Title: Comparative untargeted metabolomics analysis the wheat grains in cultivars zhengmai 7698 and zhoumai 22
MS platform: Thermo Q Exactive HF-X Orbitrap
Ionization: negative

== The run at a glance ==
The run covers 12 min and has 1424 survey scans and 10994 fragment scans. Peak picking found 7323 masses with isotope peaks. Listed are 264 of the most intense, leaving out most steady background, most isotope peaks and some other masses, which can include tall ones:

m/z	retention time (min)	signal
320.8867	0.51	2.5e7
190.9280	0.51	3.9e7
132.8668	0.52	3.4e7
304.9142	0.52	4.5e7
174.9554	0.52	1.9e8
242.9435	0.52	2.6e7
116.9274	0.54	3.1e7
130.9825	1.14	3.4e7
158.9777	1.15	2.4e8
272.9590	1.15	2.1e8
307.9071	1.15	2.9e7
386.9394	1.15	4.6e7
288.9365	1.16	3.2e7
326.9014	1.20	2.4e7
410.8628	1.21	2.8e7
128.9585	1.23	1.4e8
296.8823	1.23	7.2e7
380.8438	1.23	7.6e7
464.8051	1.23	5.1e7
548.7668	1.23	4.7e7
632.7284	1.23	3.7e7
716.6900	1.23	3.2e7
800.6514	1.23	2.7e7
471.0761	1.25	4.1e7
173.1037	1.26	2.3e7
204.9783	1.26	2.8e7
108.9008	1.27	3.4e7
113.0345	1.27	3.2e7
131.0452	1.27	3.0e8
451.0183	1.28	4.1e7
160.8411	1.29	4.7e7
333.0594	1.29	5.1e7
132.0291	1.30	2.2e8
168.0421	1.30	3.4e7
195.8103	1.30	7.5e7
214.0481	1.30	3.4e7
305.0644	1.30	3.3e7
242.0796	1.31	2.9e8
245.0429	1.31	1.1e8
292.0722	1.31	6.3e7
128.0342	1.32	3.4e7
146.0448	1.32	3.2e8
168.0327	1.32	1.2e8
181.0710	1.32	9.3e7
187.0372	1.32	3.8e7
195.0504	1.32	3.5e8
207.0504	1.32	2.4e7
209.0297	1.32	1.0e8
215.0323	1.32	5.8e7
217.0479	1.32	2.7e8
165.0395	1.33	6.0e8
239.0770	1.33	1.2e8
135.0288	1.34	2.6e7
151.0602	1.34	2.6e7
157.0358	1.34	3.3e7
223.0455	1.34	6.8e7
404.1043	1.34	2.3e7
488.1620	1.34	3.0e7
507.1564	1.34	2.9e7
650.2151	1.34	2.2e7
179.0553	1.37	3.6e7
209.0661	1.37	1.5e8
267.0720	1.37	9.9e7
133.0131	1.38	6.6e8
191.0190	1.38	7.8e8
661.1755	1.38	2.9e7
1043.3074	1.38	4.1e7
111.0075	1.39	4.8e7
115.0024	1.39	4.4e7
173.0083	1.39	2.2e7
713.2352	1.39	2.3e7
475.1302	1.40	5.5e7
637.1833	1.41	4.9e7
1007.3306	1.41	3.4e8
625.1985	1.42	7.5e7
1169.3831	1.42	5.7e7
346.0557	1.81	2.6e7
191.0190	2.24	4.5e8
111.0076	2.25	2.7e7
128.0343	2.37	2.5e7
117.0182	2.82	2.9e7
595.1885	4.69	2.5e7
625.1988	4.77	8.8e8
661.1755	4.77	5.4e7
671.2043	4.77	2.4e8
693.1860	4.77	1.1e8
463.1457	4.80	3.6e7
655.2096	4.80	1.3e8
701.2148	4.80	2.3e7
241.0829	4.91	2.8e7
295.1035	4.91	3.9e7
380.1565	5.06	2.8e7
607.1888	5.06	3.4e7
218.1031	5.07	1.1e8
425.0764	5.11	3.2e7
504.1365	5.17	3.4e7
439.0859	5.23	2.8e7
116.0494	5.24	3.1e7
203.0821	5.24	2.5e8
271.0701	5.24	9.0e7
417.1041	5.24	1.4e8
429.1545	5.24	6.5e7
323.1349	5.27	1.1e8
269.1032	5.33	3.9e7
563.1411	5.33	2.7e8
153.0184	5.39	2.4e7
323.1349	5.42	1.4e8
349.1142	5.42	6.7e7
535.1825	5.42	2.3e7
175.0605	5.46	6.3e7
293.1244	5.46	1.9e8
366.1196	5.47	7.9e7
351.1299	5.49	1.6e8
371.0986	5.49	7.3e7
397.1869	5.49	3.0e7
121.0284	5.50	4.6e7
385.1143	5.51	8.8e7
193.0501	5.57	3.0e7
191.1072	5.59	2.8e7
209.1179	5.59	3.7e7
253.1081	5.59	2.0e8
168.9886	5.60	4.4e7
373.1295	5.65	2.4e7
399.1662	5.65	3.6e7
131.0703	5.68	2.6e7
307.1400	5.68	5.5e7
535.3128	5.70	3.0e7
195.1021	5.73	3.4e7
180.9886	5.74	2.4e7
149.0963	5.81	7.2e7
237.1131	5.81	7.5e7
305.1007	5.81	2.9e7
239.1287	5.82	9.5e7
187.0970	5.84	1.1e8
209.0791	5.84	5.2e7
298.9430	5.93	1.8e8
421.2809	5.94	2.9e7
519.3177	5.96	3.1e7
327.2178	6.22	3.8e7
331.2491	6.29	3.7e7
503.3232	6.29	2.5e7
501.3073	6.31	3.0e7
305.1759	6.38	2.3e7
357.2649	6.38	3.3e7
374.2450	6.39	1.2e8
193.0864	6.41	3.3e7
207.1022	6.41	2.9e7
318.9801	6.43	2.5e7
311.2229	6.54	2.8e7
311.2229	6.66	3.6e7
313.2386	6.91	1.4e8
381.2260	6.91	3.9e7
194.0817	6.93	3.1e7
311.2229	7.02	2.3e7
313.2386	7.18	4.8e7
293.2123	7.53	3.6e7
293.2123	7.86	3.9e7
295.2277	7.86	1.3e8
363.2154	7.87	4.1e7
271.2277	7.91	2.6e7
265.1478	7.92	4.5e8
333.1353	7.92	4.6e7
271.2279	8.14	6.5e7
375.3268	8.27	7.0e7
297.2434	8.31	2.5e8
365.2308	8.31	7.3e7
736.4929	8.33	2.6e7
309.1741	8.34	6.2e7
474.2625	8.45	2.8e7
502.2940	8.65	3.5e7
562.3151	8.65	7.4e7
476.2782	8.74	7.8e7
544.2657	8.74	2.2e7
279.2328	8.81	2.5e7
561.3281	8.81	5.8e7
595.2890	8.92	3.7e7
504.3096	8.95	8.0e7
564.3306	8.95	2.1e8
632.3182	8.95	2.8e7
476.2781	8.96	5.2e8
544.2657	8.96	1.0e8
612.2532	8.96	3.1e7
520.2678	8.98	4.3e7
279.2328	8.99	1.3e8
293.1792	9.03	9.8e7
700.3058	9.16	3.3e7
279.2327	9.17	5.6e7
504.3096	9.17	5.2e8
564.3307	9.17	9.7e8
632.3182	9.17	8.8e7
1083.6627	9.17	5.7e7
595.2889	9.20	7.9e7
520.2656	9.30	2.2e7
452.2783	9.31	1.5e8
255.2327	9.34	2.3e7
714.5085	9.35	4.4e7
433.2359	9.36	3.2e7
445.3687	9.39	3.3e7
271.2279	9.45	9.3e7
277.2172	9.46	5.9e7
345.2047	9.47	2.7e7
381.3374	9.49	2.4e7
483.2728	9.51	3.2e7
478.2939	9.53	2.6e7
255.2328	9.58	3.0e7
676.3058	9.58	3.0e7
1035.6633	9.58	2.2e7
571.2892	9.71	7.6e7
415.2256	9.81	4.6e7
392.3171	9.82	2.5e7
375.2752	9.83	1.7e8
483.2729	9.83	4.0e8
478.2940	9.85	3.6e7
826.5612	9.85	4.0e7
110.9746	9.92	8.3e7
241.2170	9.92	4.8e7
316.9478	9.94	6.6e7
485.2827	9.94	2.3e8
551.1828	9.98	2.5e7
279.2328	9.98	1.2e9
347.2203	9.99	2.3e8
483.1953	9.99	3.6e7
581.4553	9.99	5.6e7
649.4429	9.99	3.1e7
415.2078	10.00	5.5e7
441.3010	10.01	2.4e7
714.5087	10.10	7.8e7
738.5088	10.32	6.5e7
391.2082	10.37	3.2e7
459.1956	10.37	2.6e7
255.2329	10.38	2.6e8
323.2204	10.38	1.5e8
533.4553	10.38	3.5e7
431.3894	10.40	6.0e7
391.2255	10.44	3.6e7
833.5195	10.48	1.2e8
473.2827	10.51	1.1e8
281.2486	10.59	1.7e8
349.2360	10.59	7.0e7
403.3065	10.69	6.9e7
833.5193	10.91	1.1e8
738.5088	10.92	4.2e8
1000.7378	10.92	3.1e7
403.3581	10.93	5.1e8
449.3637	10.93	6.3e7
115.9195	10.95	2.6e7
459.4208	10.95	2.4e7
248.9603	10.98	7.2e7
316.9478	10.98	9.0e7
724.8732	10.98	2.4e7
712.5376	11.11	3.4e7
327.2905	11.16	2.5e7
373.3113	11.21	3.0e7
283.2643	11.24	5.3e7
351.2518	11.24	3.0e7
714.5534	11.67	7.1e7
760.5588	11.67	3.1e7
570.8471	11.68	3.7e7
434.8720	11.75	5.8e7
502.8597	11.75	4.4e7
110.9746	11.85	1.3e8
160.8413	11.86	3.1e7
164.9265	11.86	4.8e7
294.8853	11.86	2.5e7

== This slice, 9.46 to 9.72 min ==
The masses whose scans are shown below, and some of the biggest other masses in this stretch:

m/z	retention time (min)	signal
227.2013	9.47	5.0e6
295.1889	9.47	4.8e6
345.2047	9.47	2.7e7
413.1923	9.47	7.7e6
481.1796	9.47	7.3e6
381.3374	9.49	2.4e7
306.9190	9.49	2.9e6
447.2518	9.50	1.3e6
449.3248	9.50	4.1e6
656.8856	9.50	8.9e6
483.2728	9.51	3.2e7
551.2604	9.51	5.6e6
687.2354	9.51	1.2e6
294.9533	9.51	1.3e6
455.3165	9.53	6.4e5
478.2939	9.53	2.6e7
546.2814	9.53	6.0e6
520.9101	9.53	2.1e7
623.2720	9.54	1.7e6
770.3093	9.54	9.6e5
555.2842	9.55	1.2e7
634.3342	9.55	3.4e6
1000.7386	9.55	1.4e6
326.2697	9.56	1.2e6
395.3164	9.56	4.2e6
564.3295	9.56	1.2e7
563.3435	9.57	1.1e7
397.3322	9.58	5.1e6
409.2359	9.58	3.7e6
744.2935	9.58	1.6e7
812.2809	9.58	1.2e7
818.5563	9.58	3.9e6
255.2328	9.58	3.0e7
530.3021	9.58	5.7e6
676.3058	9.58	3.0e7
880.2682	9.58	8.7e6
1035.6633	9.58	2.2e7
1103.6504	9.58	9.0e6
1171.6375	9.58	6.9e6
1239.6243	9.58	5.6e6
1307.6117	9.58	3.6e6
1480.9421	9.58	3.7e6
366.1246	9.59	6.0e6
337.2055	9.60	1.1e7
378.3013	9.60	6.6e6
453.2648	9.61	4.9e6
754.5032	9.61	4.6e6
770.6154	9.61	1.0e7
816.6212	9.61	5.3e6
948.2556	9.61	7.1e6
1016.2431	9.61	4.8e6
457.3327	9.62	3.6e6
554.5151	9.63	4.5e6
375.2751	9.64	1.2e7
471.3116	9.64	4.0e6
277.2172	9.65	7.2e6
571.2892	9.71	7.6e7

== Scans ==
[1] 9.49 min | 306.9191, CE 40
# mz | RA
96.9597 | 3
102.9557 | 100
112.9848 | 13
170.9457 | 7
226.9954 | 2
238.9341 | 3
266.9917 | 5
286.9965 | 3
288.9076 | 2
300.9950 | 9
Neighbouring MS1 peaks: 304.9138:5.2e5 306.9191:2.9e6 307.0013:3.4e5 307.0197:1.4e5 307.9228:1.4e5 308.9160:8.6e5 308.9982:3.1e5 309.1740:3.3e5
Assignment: Reads as inorganic or metal-containing ion. Estimated probability 0.80.

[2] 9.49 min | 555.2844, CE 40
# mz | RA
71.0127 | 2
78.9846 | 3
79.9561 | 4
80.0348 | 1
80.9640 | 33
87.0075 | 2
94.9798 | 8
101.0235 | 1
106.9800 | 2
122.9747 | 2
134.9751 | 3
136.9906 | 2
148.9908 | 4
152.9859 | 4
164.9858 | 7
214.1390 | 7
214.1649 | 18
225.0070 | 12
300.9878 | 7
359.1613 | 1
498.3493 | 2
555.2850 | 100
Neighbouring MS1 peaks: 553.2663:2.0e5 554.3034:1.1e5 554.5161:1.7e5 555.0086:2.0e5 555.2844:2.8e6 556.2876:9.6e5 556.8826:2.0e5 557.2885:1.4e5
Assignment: Unassigned.

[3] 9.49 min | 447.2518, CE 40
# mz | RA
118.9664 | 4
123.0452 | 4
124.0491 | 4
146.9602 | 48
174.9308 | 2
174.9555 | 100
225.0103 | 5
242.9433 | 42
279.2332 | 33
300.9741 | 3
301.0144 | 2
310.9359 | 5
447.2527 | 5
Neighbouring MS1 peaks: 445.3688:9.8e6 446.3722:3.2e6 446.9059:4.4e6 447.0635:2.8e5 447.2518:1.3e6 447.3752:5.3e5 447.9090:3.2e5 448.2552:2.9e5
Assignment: Ion C22H40O7P-, likely [M-H]- of C22H41O7P; structure open. Some main peaks are unassigned, so the spectrum may be mixed. The spectrum may be mixed.

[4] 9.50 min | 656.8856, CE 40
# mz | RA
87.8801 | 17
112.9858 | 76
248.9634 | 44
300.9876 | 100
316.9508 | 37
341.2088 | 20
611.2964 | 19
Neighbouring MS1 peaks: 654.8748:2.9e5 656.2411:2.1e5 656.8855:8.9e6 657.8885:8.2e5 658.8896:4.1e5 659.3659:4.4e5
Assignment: Reads as inorganic or metal-containing ion. Estimated probability 0.80.

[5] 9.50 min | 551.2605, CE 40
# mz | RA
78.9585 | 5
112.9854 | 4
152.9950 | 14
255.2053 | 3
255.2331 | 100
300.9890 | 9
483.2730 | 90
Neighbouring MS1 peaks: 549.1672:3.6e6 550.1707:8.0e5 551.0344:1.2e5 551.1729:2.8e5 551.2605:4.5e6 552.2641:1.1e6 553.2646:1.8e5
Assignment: Best ion formula, uncertain: C23H45NaO11P-. Another ion of the same compound would help confirm this.

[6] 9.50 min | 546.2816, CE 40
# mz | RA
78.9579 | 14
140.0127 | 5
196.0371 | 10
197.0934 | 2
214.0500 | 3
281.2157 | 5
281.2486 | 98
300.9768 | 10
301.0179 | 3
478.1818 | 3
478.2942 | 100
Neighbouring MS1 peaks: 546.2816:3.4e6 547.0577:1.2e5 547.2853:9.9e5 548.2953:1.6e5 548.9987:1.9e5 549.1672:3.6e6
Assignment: Best ion formula, uncertain: C24H46NNaO9P-. Another ion of the same compound would help confirm this.

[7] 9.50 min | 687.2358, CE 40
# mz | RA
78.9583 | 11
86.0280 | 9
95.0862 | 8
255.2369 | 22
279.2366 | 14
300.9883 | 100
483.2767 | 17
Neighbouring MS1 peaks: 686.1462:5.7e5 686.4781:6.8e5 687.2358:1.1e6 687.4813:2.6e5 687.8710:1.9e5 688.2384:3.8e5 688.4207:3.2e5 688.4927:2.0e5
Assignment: Formula candidates: C31H45O13P2- 0.15.

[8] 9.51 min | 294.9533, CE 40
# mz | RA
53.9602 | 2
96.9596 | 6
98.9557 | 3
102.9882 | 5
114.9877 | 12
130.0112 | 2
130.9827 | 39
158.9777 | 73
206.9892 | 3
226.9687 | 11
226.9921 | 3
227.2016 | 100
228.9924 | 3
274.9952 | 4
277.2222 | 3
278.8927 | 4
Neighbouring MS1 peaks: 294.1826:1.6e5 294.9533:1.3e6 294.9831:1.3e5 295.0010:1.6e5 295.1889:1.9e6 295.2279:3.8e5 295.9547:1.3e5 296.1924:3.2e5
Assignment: Reads as inorganic or metal-containing ion. This scan alone may not settle the call. Estimated probability 0.78. The spectrum may be mixed.

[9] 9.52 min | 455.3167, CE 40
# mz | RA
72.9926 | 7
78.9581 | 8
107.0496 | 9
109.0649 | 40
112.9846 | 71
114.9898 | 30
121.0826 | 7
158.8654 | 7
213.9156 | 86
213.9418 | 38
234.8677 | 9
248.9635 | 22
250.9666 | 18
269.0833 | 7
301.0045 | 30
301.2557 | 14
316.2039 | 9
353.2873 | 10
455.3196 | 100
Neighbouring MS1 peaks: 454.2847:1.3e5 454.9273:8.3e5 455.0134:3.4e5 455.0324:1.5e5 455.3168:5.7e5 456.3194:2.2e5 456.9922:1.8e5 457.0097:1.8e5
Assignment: Unassigned. The spectrum may be mixed.

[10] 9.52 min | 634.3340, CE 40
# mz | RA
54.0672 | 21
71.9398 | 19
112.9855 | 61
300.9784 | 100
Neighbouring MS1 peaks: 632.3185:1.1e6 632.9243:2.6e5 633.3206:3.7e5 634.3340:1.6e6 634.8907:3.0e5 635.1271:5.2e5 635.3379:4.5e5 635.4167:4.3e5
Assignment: Best ion formula, uncertain: C28H54NNaO11P-. Another ion of the same compound would help confirm this.

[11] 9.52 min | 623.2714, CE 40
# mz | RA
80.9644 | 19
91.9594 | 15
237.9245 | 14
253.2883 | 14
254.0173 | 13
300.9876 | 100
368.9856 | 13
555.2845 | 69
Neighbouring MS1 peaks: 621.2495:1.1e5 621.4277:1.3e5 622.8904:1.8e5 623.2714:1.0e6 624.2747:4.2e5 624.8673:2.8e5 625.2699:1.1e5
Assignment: Best ion formula, uncertain: C26H48NaO13S-. Another ion of the same compound would help confirm this.

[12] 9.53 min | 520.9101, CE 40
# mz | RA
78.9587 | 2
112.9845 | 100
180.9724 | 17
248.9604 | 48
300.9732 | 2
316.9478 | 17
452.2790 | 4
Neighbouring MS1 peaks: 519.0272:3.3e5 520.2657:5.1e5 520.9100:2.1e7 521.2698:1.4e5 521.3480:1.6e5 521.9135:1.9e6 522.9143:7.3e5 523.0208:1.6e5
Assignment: Reads as inorganic or metal-containing ion. Estimated probability 0.80.

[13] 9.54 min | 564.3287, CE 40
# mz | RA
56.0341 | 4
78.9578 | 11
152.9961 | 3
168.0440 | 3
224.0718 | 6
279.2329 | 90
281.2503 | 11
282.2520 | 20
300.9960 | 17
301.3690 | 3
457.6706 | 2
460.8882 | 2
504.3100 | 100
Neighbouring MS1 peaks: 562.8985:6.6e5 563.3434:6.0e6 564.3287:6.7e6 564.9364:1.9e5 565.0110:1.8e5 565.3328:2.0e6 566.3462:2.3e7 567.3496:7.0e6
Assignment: Composition C27H51NO9P-; not identified further. This scan alone may not settle the call.

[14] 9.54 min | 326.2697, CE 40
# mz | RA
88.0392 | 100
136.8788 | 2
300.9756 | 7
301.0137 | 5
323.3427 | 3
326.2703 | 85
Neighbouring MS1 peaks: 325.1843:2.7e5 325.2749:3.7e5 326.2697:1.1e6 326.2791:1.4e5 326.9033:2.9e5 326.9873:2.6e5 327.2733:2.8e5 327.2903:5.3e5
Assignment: Formula candidates: C19H36NO3- 0.79. The first would be C19H37NO3 as [M-H]-.

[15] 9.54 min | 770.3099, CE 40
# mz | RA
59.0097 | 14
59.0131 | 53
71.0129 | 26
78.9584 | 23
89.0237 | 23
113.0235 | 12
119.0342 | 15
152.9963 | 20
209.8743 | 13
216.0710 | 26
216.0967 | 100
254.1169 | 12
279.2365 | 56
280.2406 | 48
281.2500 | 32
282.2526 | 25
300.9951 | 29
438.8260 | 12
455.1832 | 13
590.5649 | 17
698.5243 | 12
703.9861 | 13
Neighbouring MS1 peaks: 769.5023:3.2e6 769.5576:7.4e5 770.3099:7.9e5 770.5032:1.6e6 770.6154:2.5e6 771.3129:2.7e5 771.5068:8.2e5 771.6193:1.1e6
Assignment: Unassigned. The spectrum may be mixed.

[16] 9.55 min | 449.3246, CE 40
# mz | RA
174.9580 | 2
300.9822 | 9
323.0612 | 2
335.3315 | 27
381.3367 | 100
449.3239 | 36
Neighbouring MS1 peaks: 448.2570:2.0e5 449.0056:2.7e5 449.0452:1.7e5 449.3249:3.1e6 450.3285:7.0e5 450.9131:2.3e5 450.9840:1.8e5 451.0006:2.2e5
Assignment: Best ion formula, uncertain: C25H46NaO5-. Another ion of the same compound would help confirm this.

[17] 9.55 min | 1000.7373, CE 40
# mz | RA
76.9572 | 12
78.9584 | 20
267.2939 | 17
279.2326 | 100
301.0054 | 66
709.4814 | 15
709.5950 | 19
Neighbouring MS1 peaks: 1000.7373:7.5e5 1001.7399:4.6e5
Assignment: Best ion formula, uncertain: C59H103NO9P-.

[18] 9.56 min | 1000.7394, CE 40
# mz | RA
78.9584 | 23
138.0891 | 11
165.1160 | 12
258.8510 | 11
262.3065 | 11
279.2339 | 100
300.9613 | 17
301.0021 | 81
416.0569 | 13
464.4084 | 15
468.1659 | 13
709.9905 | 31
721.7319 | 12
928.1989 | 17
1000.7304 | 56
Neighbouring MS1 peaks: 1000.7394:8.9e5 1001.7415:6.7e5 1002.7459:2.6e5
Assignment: Best ion formula, uncertain: C59H103NO9P-.

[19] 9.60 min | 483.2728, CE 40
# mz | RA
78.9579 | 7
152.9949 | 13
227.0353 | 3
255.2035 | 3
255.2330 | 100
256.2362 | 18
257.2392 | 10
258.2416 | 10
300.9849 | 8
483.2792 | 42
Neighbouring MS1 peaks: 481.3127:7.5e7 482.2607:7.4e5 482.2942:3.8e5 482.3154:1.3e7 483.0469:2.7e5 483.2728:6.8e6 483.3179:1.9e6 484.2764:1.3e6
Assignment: Best ion formula, uncertain: C22H44O9P-. This scan alone may not settle the call.

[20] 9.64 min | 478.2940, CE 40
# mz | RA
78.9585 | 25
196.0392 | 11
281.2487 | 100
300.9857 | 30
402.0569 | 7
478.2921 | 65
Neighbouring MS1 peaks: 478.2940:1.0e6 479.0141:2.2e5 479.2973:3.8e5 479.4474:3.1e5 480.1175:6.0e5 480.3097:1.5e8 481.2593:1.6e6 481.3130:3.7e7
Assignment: Composition C23H45NO7P-; not identified further.

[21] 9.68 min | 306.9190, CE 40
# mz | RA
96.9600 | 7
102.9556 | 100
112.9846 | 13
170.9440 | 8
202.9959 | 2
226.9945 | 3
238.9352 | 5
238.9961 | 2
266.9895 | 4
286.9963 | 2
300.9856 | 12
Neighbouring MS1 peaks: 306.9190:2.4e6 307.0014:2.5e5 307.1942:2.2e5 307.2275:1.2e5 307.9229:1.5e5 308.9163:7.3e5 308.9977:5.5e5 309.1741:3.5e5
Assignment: Reads as inorganic or metal-containing ion. Estimated probability 0.80.

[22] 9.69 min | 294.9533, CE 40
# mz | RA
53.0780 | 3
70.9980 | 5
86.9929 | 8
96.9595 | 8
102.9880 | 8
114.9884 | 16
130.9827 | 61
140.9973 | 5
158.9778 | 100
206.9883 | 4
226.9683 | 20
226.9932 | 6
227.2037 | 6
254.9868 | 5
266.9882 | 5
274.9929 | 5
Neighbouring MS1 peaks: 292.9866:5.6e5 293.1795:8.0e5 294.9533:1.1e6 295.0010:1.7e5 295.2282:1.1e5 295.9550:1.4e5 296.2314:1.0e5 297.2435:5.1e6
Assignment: Reads as inorganic or metal-containing ion. Estimated probability 0.80.

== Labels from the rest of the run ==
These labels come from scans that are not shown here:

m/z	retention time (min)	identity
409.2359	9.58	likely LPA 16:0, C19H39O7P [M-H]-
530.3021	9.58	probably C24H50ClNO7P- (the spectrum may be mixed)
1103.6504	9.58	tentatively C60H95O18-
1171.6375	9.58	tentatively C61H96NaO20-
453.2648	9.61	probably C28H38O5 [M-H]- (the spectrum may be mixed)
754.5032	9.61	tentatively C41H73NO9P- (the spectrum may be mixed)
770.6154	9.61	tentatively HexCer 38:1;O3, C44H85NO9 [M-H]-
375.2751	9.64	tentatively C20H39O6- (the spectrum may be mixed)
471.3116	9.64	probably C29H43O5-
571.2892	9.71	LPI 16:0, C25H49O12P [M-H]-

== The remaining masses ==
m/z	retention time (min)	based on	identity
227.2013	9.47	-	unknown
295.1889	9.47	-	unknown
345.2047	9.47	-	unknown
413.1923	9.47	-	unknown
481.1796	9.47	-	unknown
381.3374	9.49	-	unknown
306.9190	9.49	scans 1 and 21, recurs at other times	probably an inorganic or metal-containing ion (perhaps background, or a peak's tail)
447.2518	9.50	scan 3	probably C22H41O7P [M-H]- (the spectrum may be mixed)
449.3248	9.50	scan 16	tentatively C25H46NaO5-
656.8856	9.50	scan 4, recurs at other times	probably an inorganic or metal-containing ion (perhaps background, or a peak's tail)
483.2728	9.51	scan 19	tentatively C22H44O9P-
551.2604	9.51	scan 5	tentatively C23H45NaO11P-
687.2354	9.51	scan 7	unknown
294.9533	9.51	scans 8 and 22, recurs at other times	probably an inorganic or metal-containing ion (perhaps background, or a peak's tail)
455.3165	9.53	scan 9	unknown
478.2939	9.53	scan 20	probably C23H45NO7P-
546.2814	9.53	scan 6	tentatively C24H46NNaO9P-
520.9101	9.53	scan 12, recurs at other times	probably an inorganic or metal-containing ion (perhaps background, or a peak's tail)
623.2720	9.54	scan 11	tentatively C26H48NaO13S-
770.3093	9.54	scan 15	unknown
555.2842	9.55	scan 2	unknown
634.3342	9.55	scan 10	tentatively C28H54NNaO11P-
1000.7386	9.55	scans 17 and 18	tentatively C59H103NO9P-
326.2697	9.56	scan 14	unknown
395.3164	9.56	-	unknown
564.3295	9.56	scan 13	probably C27H51NO9P-
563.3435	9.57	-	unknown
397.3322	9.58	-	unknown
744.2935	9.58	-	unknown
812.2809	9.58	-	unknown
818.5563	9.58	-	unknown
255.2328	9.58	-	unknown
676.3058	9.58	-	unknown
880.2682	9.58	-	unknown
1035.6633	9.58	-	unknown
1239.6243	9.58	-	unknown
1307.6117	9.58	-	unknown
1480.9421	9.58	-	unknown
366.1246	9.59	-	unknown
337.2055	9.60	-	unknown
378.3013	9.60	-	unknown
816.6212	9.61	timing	probably [M+HCOO]- of the molecule that gives 770.6154 (tentatively HexCer 38:1;O3)
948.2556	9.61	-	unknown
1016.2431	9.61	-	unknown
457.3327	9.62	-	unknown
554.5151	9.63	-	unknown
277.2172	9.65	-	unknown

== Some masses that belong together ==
- At 9.61 min, 2 masses probably come from one molecule, tentatively HexCer 38:1;O3 (C44H85NO9): 770.6154 [M-H]- and 816.6212 [M+HCOO]-.